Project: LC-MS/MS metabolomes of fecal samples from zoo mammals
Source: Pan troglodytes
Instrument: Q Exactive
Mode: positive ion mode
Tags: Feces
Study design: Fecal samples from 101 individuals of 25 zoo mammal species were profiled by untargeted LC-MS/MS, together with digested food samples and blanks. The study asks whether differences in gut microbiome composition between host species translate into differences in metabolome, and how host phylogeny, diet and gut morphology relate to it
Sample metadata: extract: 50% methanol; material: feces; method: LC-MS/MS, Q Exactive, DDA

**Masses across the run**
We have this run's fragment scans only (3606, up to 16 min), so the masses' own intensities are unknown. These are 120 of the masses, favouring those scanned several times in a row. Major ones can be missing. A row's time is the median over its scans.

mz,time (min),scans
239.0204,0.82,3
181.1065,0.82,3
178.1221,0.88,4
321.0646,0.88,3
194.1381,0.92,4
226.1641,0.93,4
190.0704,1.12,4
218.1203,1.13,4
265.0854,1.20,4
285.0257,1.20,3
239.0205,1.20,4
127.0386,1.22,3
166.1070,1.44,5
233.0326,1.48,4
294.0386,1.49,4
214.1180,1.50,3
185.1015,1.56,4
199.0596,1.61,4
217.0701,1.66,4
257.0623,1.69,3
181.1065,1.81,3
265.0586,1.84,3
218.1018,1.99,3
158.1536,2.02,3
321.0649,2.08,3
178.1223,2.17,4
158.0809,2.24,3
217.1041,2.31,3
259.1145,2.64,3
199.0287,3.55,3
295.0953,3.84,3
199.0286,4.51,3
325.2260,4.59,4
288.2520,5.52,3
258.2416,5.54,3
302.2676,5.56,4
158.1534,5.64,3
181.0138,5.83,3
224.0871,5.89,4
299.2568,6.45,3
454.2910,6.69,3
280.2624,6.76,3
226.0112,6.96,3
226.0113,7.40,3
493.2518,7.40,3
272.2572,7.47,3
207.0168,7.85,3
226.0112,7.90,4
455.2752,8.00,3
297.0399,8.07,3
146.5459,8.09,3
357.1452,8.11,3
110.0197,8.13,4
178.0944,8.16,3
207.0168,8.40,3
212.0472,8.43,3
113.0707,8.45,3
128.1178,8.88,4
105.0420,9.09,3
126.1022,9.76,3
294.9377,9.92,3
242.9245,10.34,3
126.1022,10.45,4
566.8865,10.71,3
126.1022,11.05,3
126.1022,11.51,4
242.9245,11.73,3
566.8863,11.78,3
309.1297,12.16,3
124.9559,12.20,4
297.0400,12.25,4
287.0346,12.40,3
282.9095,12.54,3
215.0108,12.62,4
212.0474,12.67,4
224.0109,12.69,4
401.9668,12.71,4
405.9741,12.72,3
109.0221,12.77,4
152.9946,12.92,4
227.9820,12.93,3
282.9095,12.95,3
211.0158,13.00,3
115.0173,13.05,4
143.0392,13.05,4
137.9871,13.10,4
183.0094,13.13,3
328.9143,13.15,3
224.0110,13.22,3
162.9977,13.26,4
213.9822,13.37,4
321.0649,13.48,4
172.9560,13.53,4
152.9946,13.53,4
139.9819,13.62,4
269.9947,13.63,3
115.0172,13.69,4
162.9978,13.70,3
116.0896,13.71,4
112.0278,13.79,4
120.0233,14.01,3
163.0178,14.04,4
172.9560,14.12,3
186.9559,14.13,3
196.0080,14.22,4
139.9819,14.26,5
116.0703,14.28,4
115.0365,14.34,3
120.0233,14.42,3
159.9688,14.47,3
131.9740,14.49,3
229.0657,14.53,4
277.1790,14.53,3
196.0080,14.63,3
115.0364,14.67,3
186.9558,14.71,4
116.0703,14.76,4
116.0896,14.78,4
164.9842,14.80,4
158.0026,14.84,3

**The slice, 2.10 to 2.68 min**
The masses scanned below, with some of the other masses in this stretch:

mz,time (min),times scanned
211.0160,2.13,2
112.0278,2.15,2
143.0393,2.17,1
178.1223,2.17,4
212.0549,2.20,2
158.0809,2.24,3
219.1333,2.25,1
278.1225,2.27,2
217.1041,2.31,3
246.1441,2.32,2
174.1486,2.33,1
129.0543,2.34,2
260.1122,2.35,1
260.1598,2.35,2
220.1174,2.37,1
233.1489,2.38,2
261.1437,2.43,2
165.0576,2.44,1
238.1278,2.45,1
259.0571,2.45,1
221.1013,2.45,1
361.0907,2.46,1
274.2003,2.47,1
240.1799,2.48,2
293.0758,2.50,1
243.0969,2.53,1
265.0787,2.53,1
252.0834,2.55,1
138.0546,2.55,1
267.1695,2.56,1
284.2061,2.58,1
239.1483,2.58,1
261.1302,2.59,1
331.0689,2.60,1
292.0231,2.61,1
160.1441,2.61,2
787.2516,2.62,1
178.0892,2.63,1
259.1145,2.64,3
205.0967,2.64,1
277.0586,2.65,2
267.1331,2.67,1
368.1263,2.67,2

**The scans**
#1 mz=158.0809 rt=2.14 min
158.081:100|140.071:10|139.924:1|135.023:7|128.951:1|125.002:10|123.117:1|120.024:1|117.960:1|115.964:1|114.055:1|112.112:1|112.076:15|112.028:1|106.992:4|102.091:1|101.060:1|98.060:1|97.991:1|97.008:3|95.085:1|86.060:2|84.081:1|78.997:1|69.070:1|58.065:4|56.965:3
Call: Best ion formula, uncertain: C7H12NO3+. This scan alone may not settle the call. (p = 0.64).
Peak assignments: 58.065: C3H8N+; 69.070: C5H9+; 84.081: C5H10N+; 86.060: C4H8NO+; 98.060: C5H8NO+; 101.060: C5H9O2+; 102.091: C5H12NO+; 112.076: C6H10NO+; 114.055: C5H8NO2+; 140.071: C7H10NO2+; 158.081: C7H12NO3+ (precursor)

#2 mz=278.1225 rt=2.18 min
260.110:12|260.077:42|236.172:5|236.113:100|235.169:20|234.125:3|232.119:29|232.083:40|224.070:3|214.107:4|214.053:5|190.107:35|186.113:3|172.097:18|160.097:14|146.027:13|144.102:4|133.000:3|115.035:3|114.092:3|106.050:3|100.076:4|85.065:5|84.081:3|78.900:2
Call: C11H20NO7+; most likely C11H19NO7 as [M+H]+. No structure assigned. (p = 0.98). Class: Carboxylic acids and derivatives.
Peak assignments: 85.065: C5H9O+; 100.076: C5H10NO+; 160.097: C7H14NO3+; 172.097: C8H14NO3+; 190.107: C8H16NO4+; 232.119: C10H18NO5+; 236.113: C9H18NO6+

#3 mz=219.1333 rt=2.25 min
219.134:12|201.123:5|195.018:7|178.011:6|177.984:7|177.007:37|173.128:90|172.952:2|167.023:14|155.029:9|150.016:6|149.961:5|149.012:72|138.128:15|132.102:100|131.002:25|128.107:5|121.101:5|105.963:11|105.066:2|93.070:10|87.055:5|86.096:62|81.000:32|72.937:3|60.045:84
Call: Tentatively Serylleucine, CC(C)CC(NC(=O)C(N)CO)C(=O)O or a related isomer (C9H18N2O4, [M+H]+). (p = 0.62). Class: Carboxylic acids and derivatives.
Peak assignments: 60.045: C2H6NO+; 86.096: C5H12N+; 87.055: C3H7N2O+; 93.070: C7H9+; 128.107: C7H14NO+; 132.102: C6H14NO2+; 173.128: C8H17N2O2+; 201.123: C9H17N2O3+; 219.134: C9H19N2O4+ (precursor)
Chance of each structure for C9H18N2O4 [M+H]+: Serylleucine, CC(C)CC(NC(=O)C(N)CO)C(=O)O 21%; Ser-Ile, CCC(C)C(NC(=O)C(N)CO)C(=O)O 4%; other 75%

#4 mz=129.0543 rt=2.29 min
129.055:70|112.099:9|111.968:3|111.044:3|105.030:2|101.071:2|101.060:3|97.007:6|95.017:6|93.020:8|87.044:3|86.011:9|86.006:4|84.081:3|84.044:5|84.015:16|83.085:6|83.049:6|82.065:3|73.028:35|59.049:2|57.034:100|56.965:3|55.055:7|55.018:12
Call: Ion formula C6H9O3+; adduct and structure open. (p = 0.99).
Peak assignments: 55.018: C3H3O+; 55.055: C4H7+; 57.034: C3H5O+; 73.028: C3H5O2+; 83.049: C5H7O+; 129.055: C6H9O3+ (precursor)

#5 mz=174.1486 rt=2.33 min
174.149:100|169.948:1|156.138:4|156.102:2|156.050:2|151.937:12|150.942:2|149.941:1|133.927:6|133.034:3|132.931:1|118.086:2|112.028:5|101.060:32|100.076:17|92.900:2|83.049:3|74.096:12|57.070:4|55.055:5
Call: C9H20NO2+; most likely C9H19NO2 as [M+H]+. No structure assigned. (p = 0.97).
Peak assignments: 55.055: C4H7+; 57.070: C4H9+; 74.096: C4H12N+; 83.049: C5H7O+; 100.076: C5H10NO+; 101.060: C5H9O2+; 118.086: C5H12NO2+; 156.138: C9H18NO+; 174.149: C9H20NO2+ (precursor)

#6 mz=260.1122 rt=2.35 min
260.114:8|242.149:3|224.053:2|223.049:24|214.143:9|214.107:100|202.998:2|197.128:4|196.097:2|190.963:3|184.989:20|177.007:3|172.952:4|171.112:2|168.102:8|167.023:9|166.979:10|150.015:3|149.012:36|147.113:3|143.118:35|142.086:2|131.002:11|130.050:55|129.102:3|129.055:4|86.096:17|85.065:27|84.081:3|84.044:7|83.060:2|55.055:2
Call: C11H18NO6+; most likely C11H17NO6 as [M+H]+. No structure assigned. (p = 0.87). Class: Carboxylic acids and derivatives. This scan alone may not settle the call.
Peak assignments: 84.044: C4H6NO+; 85.065: C5H9O+; 86.096: C5H12N+; 130.050: C5H8NO3+; 168.102: C9H14NO2+; 214.107: C10H16NO4+; 260.114: C11H18NO6+ (precursor)

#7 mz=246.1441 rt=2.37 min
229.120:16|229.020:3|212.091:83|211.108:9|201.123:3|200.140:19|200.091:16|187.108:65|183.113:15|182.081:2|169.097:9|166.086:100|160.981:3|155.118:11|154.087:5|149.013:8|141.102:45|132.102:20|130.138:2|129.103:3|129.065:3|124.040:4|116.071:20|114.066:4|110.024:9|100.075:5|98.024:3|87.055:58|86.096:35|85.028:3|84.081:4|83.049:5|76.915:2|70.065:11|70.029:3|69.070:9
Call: C10H20N3O4+; most likely C10H19N3O4 as [M+H]+. No structure assigned. (p = 0.96). Class: Carboxylic acids and derivatives.
Peak assignments: 69.070: C5H9+; 70.065: C4H8N+; 83.049: C5H7O+; 86.096: C5H12N+; 87.055: C3H7N2O+; 100.075: C5H10NO+; 110.024: C5H4NO2+; 116.071: C5H10NO2+; 132.102: C6H14NO2+; 141.102: C7H13N2O+; 154.087: C8H12NO2+; 155.118: C8H15N2O+; 166.086: C9H12NO2+; 169.097: C8H13N2O2+; 183.113: C9H15N2O2+; 187.108: C8H15N2O3+; 200.091: C9H14NO4+; 200.140: C9H18N3O2+; 211.108: C10H15N2O3+
Chance of each structure for C10H19N3O4 [M+H]+: Asparaginyl-Isoleucine, CCC(C)C(NC(=O)C(N)CC(N)=O)C(=O)O 18%; Asn-Leu, CC(C)CC(NC(=O)C(N)CC(N)=O)C(=O)O 4%; other 78%

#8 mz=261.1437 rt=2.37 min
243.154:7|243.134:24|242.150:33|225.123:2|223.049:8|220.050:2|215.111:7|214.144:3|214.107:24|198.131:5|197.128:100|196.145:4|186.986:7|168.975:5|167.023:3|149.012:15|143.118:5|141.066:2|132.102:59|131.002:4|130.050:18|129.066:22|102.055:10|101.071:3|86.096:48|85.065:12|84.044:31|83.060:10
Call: C11H21N2O5+; most likely C11H20N2O5 as [M+H]+. No structure assigned. (p = 0.92). Class: Carboxylic acids and derivatives. This scan alone may not settle the call.
Peak assignments: 83.060: C4H7N2+; 84.044: C4H6NO+; 85.065: C5H9O+; 86.096: C5H12N+; 102.055: C4H8NO2+; 129.066: C5H9N2O2+; 130.050: C5H8NO3+; 132.102: C6H14NO2+; 143.118: C7H15N2O+; 197.128: C10H17N2O2+; 214.107: C10H16NO4+; 243.134: C11H19N2O4+
Chance of each structure for C11H20N2O5 [M+H]+: glutamylisoleucine, CCC(C)C(NC(=O)C(N)CCC(=O)O)C(=O)O 7%; gamma-Glu-Ile, CCC(C)C(NC(=O)CCC(N)C(=O)O)C(=O)O 4%; Glu-Leu, CC(C)CC(NC(=O)C(N)CCC(=O)O)C(=O)O 4%; other 85%

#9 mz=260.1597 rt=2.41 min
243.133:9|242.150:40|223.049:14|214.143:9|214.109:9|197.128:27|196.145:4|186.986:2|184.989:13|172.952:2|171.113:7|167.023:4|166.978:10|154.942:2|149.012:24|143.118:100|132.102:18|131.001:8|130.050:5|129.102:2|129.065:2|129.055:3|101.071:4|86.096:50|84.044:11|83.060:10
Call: C11H22N3O4+; most likely C11H21N3O4 as [M+H]+. No structure assigned. (p = 1.00). Class: Carboxylic acids and derivatives.
Peak assignments: 83.060: C4H7N2+; 84.044: C4H6NO+; 86.096: C5H12N+; 101.071: C4H9N2O+; 130.050: C5H8NO3+; 132.102: C6H14NO2+; 143.118: C7H15N2O+; 171.113: C8H15N2O2+; 197.128: C10H17N2O2+; 242.150: C11H20N3O3+; 243.133: C11H19N2O4+

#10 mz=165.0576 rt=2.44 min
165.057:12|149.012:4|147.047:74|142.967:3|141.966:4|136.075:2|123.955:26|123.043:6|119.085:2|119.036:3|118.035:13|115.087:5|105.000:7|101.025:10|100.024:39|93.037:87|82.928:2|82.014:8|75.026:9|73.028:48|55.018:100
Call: Candidate ion formulas, none certain: C6H13O3S+, score 0.71. Top candidate: [M+H]+ of C6H12O3S. If C6H13O3S+: fragments: 147.047 C6H11O2S+, 105.000 C3H5O2S+, 93.037 C3H9OS+, 75.026 C3H7S+, 73.028 C3H5O2+, 55.018 C3H3O+. Neutral losses: H2O to 147.047.

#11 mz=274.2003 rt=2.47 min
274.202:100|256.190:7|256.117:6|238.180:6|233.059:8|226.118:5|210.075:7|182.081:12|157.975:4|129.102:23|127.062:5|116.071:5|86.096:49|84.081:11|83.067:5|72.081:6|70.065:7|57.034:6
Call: Best ion formula, uncertain: C14H28NO4+. (p = 0.77).
Peak assignments: 57.034: C3H5O+; 70.065: C4H8N+; 72.081: C4H10N+; 84.081: C5H10N+; 86.096: C5H12N+; 116.071: C5H10NO2+; 238.180: C14H24NO2+; 256.190: C14H26NO3+; 274.202: C14H28NO4+ (precursor)

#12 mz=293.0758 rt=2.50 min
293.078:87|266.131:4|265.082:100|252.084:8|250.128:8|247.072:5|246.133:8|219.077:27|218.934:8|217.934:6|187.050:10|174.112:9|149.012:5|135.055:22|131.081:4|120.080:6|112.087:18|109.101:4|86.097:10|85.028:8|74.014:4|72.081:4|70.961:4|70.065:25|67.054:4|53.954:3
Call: Ion formula C13H13N2O6+; adduct and structure open. (p = 0.99).
Peak assignments: 67.054: C5H7+; 70.065: C4H8N+; 85.028: C4H5O2+; 120.080: C8H10N+; 135.055: C7H7N2O+; 187.050: C10H7N2O2+; 219.077: C11H11N2O3+; 247.072: C12H11N2O4+; 265.082: C12H13N2O5+; 293.078: C13H13N2O6+ (precursor)

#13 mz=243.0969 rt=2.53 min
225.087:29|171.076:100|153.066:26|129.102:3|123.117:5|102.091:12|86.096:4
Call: Ion formula C10H15N2O5+; adduct and structure open. (p = 0.94).
Peak assignments: 102.091: C5H12NO+; 123.117: C9H15+; 153.066: C7H9N2O2+; 171.076: C7H11N2O3+; 225.087: C10H13N2O4+

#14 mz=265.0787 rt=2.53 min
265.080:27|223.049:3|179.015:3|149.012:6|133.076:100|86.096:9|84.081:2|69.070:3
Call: Ion formula C10H14N2NaO5+; adduct and structure open. Another ion of the same compound would help confirm this. (p = 0.92).
Peak assignments: 86.096: C5H12N+; 133.076: C8H9N2+; 265.080: C10H14N2NaO5+ (precursor)

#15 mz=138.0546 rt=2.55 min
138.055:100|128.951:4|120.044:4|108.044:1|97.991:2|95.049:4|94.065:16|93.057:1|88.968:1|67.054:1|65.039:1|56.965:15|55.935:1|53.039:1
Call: Ion formula C7H8NO2+; adduct and structure open. (p = 1.00). Class: Benzene and substituted derivatives.
Peak assignments: 53.039: C4H5+; 65.039: C5H5+; 67.054: C5H7+; 94.065: C6H8N+; 95.049: C6H7O+; 108.044: C6H6NO+; 120.044: C7H6NO+; 138.055: C7H8NO2+ (precursor)

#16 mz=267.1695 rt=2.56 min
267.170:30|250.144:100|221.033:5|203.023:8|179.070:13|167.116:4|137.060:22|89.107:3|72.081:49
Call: Likely COc1cc(CCC(=O)NCCCCN)ccc1O (C14H22N2O3, [M+H]+). (p = 0.76). Class: Phenols.
Peak assignments: 72.081: C4H10N+ (piece *CCCCN); 137.060: C8H9O2+ (piece *Cc1ccc(O)c(OC)c1); 179.070: C10H11O3+ (piece *C(=O)CCc1ccc(O)c(OC)c1); 250.144: C14H20NO3+; 267.170: C14H23N2O3+ (precursor)
Chance of each structure for C14H22N2O3 [M+H]+: COc1cc(CCC(=O)NCCCCN)ccc1O 76%; other 24%

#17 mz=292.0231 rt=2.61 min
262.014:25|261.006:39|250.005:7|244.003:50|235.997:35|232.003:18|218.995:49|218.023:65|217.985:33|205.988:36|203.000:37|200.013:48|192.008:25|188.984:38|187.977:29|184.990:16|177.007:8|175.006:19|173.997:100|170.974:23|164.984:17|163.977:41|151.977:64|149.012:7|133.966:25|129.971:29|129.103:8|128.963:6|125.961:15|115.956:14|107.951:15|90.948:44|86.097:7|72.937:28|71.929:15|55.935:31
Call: Probably not a sample metabolite as such: iron adduct ion, FeC9H16O7+. (p = 0.92)

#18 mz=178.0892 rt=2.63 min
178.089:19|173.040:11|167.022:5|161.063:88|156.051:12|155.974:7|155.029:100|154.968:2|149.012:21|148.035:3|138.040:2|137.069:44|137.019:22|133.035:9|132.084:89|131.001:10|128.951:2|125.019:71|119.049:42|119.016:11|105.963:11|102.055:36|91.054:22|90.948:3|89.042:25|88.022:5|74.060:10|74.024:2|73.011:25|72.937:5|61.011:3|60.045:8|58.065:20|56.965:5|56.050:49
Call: Ion formula C7H16NO2S+; adduct and structure open. (p = 0.98). Class: Carboxylic acids and derivatives.
Peak assignments: 56.050: C3H6N+; 58.065: C3H8N+; 60.045: C2H6NO+; 73.011: C3H5S+; 74.060: C3H8NO+; 88.022: C3H6NS+; 89.042: C4H9S+; 91.054: C7H7+; 102.055: C4H8NO2+; 119.016: C4H7O2S+; 132.084: C6H14NS+; 161.063: C7H13O2S+; 178.089: C7H16NO2S+ (precursor)

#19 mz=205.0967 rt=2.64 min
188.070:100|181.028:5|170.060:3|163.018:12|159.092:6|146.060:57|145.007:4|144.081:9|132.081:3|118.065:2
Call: [M+H]+, C11H12N2O2, NC(Cc1c[nH]c2ccccc12)C(=O)O, Tryptophan [level 2] Alternative with the same formula: O=C(O)CNCc1c[nH]c2ccccc12.
Peak assignments: 118.065: C8H8N+; 132.081: C9H10N+; 144.081: C10H10N+; 146.060: C9H8NO+; 159.092: C10H11N2+; 170.060: C11H8NO+; 188.070: C11H10NO2+

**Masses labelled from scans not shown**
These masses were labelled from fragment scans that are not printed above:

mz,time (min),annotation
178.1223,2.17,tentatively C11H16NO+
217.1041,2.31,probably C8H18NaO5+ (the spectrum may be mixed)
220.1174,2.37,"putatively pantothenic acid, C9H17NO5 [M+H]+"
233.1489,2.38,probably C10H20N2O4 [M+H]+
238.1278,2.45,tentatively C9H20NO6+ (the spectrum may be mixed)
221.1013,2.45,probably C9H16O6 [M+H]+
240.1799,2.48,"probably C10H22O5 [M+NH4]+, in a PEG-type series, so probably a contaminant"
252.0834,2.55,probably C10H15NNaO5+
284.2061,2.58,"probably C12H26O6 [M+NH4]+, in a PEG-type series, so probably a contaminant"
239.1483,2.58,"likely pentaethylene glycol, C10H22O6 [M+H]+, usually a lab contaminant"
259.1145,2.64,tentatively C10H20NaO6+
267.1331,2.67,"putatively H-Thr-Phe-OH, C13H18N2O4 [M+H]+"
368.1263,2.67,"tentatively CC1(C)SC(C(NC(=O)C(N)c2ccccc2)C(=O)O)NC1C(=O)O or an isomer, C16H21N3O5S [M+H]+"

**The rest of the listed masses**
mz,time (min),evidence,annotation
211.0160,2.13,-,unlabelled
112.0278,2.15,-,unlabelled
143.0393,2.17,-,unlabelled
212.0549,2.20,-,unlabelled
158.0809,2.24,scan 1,tentatively C7H12NO3+
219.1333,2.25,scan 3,"tentatively Serylleucine or an isomer, C9H18N2O4 [M+H]+"
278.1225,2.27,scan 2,probably C11H19NO7 [M+H]+
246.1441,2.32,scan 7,probably C10H19N3O4 [M+H]+
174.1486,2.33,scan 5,probably C9H19NO2 [M+H]+
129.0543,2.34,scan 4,C6H9O3+
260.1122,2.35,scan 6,probably C11H17NO6 [M+H]+
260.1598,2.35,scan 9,probably C11H21N3O4 [M+H]+
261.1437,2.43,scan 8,probably C11H20N2O5 [M+H]+
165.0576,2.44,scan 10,unlabelled
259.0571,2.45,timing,probably [M+K]+ of the molecule that gives 221.1013 (C9H16O6)
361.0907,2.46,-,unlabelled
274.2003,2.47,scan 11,tentatively C14H28NO4+
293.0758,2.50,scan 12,C13H13N2O6+
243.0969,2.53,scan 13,C10H15N2O5+
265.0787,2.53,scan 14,probably C10H14N2NaO5+
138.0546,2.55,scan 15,C7H8NO2+
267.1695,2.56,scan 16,"likely COc1cc(CCC(=O)NCCCCN)ccc1O, C14H22N2O3 [M+H]+"
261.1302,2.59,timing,"probably [M+Na]+ of the molecule that gives 239.1483 (likely pentaethylene glycol), usually a lab contaminant"
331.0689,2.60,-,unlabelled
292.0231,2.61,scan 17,probably an iron adduct ion
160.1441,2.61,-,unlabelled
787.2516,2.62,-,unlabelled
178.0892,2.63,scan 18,C7H16NO2S+
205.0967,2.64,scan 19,"putatively Tryptophan or an isomer, C11H12N2O2 [M+H]+"
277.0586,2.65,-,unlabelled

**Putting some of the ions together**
- At 2.45 min, 2 masses probably come from one molecule, C9H16O6: 221.1013 [M+H]+ and 259.0571 [M+K]+.
- At 2.58 min, 2 masses probably come from one molecule, likely pentaethylene glycol (C10H22O6), usually a lab contaminant: 239.1483 [M+H]+ and 261.1302 [M+Na]+.